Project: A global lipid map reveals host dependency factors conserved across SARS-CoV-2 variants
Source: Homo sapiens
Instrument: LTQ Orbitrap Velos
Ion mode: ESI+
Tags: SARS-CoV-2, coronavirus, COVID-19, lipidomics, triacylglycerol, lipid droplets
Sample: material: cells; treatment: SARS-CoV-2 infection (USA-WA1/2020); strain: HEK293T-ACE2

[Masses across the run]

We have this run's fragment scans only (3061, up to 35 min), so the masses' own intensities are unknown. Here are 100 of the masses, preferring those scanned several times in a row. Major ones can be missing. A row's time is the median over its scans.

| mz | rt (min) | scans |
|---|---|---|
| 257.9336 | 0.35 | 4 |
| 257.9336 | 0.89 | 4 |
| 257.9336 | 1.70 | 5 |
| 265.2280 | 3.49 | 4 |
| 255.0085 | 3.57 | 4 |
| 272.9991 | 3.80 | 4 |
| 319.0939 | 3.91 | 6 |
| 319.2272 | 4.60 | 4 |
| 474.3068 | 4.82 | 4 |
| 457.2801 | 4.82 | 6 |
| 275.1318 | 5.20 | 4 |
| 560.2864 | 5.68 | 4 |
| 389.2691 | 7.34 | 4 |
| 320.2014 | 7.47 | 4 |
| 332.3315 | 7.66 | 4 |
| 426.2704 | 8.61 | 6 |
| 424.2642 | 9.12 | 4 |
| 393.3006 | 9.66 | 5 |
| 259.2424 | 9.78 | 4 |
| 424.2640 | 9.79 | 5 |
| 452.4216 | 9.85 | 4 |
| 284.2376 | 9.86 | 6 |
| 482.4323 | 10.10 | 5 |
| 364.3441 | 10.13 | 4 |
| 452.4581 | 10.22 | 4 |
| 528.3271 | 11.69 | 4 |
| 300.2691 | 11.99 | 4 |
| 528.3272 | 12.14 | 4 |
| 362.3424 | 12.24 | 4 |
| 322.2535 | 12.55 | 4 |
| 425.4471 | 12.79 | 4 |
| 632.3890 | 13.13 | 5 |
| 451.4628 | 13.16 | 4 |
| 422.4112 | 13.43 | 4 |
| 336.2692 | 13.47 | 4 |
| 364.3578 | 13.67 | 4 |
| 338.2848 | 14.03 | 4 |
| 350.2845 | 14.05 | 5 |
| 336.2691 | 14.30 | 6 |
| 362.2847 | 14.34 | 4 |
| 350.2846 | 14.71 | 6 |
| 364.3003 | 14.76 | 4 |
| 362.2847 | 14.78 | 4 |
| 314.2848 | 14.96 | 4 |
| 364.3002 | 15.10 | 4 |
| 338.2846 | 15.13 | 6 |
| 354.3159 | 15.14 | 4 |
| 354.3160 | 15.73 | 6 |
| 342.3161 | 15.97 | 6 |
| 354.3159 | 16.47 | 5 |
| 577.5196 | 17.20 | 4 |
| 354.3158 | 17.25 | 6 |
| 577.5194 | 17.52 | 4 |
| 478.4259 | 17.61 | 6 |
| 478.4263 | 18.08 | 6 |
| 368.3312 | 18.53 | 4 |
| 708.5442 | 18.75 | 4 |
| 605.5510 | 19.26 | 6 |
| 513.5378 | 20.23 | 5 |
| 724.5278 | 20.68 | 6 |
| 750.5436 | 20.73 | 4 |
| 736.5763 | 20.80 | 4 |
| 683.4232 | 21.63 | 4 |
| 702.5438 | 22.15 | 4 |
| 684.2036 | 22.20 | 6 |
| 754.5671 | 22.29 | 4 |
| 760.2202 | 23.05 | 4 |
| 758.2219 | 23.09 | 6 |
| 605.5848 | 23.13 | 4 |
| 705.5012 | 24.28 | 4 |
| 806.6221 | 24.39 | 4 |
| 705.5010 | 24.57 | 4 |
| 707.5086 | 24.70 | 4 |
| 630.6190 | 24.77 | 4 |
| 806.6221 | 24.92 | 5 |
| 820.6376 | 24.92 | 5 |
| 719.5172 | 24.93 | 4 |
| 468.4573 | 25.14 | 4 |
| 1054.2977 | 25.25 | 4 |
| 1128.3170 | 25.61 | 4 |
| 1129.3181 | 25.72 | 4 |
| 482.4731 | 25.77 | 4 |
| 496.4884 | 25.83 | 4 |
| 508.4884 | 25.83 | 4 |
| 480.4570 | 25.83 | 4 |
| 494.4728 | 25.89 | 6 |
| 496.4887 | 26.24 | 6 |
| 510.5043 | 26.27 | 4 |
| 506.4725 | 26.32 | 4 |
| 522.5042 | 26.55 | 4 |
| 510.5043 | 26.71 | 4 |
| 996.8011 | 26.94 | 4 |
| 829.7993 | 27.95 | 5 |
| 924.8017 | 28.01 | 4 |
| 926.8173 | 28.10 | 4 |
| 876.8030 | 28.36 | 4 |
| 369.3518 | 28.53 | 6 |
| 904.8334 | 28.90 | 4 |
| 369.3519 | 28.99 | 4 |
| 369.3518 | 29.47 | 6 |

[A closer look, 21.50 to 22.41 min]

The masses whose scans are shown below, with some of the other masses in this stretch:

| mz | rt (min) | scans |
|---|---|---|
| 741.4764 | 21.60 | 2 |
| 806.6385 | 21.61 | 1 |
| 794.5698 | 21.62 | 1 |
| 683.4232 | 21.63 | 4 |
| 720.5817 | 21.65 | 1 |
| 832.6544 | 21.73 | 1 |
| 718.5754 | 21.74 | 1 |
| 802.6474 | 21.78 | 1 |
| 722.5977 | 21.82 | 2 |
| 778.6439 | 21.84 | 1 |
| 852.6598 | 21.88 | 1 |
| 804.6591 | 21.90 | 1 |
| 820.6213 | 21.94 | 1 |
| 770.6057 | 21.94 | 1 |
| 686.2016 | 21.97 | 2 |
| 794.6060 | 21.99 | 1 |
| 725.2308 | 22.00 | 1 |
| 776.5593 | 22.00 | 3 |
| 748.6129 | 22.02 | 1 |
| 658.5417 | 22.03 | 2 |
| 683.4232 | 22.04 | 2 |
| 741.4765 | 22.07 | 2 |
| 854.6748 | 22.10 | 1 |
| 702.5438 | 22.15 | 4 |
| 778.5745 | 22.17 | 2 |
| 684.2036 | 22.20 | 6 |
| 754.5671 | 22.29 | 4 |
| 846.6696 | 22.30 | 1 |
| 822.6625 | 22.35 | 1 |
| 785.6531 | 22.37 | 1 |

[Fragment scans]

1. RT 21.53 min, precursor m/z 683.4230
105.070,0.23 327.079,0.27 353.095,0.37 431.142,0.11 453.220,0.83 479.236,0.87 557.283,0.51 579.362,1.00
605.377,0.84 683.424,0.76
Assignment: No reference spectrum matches. Tentative formulas, best first: C34H59N4O10+, score 0.18. Precursor loses C6H6 to 605.377. Fragments with one fitting formula: 105.070 C8H9+.

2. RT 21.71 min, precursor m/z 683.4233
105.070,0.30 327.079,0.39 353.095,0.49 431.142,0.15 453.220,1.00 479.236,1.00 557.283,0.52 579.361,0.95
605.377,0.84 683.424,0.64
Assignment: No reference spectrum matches. Tentative formulas, best first: C44H60O4P+, score 0.18; C34H59N4O10+, score 0.10. Precursor loses C6H6 to 605.377. Fragments with one fitting formula: 105.070 C8H9+.

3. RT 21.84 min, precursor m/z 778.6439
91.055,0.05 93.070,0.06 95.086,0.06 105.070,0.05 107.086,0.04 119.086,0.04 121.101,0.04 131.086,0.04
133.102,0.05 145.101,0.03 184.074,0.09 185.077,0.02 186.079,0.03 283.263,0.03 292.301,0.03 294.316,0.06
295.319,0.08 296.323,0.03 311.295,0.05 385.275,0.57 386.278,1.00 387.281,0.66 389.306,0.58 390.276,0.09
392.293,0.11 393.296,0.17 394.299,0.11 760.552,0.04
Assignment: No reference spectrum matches. No formula scored well. Fragments with one fitting formula: 95.086 C7H11+, 93.070 C7H9+.

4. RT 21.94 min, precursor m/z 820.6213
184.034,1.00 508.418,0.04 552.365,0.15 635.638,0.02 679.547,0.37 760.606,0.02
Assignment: Tentative composition C48H87NO7P+. This scan alone may not settle the call. Much of the strong signal is not assigned to this ion.

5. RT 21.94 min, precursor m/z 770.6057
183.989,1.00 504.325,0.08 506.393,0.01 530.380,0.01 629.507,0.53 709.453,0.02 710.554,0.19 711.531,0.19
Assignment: Tentative composition C44H85NO7P+.

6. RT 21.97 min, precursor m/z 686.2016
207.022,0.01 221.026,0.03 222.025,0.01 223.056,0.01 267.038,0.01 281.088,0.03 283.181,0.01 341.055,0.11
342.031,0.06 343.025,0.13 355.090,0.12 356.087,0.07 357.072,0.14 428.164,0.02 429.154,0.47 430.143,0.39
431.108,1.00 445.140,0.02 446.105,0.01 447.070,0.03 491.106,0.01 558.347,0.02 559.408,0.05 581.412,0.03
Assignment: Likely siloxane background ion. This scan alone may not settle the call. Confidence 0.93.

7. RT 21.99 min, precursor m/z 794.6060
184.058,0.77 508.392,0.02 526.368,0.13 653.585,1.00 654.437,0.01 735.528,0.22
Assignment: Tentative composition C46H85NO7P+. This scan alone may not settle the call.

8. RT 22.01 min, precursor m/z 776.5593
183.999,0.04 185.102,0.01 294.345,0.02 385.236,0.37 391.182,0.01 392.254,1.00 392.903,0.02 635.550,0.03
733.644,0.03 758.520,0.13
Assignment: Composition C45H79NO7P+; not identified further. This scan alone may not settle the call.

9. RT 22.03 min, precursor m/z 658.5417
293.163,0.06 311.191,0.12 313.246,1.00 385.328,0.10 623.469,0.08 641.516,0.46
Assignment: Tentative composition C41H72NO5+. This scan alone may not settle the call. Much of the strong signal is not assigned to this ion.

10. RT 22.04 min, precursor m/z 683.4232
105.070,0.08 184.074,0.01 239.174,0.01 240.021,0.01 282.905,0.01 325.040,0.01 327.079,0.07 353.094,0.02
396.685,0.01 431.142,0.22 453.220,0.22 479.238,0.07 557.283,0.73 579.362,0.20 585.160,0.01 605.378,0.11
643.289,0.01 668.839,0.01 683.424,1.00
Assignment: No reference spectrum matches. Tentative formulas, best first: C34H59N4O10+, score 0.13. Precursor loses C6H6 to 605.378. Fragments with one fitting formula: 105.070 C8H9+.

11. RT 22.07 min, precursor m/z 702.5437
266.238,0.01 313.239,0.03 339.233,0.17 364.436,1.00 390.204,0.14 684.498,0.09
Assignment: Tentative composition C39H77NO7P+. Much of the strong signal is not assigned to this ion.

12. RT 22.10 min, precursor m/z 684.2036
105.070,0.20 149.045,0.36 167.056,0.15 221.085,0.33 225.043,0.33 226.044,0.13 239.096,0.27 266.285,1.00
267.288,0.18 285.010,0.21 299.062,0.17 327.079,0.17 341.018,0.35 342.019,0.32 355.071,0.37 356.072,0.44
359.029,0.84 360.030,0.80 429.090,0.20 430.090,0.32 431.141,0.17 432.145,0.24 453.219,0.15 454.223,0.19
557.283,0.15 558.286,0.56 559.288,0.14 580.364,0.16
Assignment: Likely siloxane background ion. This scan alone may not settle the call. Confidence 0.93.

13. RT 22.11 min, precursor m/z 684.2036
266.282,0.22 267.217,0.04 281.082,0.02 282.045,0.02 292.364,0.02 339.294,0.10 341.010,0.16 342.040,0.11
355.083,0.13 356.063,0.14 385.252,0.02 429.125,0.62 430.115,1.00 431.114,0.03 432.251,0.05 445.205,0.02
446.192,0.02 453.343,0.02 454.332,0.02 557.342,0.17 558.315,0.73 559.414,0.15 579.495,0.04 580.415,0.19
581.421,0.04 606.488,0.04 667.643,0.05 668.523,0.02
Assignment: Likely siloxane background ion. This scan alone may not settle the call. Confidence 0.93.

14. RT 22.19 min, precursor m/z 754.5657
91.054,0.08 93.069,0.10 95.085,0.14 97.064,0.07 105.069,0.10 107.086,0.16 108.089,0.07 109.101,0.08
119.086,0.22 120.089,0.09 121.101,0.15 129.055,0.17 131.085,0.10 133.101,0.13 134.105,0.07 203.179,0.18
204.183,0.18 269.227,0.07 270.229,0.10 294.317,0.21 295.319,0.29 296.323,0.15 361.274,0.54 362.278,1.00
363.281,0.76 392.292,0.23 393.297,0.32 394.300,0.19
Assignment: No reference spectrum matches. No formula scored well. Fragments with one fitting formula: 133.101 C10H13+, 129.055 C6H9O3+, 121.101 C9H13+, 119.086 C9H11+, 109.101 C8H13+, 107.086 C8H11+, 95.085 C7H11+, 93.069 C7H9+, 91.054 C7H7+.

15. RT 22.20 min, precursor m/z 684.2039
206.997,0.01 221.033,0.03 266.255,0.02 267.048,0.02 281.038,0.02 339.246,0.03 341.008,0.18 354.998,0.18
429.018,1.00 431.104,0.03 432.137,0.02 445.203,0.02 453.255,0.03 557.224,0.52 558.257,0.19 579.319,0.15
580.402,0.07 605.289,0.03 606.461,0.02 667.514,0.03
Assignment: Likely siloxane background ion. This scan alone may not settle the call. Confidence 0.93.

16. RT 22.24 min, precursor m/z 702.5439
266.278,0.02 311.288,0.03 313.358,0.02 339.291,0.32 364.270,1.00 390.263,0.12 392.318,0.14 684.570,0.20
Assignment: Tentative composition C39H77NO7P+.

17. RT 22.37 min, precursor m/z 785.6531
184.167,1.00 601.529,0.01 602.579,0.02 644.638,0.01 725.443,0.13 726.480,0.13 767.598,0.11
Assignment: Tentative composition C45H90N2O6P+. Much of the strong signal is not assigned to this ion.

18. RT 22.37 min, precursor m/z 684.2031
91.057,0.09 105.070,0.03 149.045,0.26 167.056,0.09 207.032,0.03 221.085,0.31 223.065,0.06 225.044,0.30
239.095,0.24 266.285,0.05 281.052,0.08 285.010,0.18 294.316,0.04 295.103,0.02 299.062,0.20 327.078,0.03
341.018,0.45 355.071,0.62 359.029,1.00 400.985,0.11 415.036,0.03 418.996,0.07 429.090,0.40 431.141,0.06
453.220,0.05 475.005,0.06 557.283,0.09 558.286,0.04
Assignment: Likely siloxane background ion. Confidence 0.95.

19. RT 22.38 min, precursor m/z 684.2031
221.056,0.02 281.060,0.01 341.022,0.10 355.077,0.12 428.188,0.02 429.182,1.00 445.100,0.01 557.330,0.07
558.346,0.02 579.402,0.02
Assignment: Likely siloxane background ion. This scan alone may not settle the call. Confidence 0.93.

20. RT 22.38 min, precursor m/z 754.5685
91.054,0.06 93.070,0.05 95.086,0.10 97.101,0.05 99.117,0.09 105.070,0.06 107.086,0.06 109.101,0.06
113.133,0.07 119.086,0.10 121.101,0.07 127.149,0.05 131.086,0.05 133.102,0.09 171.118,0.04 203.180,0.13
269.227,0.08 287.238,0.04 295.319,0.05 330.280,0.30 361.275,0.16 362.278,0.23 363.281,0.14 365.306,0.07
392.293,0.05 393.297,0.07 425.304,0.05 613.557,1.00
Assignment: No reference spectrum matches. No formula scored well. Fragments with one fitting formula: 133.102 C10H13+, 121.101 C9H13+, 119.086 C9H11+, 113.133 C8H17+, 109.101 C8H13+, 107.086 C8H11+, 105.070 C8H9+, 99.117 C7H15+, 95.086 C7H11+, 93.070 C7H9+, 91.054 C7H7+.

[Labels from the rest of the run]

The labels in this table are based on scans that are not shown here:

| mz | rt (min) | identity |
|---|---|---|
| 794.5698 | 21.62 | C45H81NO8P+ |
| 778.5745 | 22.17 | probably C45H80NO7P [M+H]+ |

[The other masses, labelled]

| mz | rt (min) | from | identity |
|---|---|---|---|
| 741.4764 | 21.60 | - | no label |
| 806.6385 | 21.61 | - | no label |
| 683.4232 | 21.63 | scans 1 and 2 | no label |
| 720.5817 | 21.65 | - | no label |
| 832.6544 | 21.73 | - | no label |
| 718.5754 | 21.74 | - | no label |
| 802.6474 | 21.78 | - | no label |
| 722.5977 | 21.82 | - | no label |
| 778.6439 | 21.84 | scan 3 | no label |
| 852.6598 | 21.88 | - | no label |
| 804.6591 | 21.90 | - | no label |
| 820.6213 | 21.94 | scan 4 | tentatively C48H87NO7P+ (the spectrum may be mixed) |
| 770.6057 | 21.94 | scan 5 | tentatively C44H85NO7P+ |
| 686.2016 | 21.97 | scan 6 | probably a siloxane background ion |
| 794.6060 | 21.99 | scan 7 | tentatively C46H85NO7P+ |
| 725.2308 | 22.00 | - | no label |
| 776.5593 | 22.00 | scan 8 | probably C45H79NO7P+ |
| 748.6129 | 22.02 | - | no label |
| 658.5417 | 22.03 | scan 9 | tentatively C41H72NO5+ (the spectrum may be mixed) |
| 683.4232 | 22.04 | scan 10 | no label |
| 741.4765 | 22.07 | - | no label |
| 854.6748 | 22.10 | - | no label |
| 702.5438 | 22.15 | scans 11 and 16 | tentatively C39H77NO7P+ (the spectrum may be mixed) |
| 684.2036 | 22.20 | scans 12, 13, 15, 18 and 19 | probably a siloxane background ion |
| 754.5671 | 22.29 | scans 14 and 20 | no label |
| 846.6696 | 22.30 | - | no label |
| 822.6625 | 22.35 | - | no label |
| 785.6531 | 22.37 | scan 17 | tentatively C45H90N2O6P+ (the spectrum may be mixed) |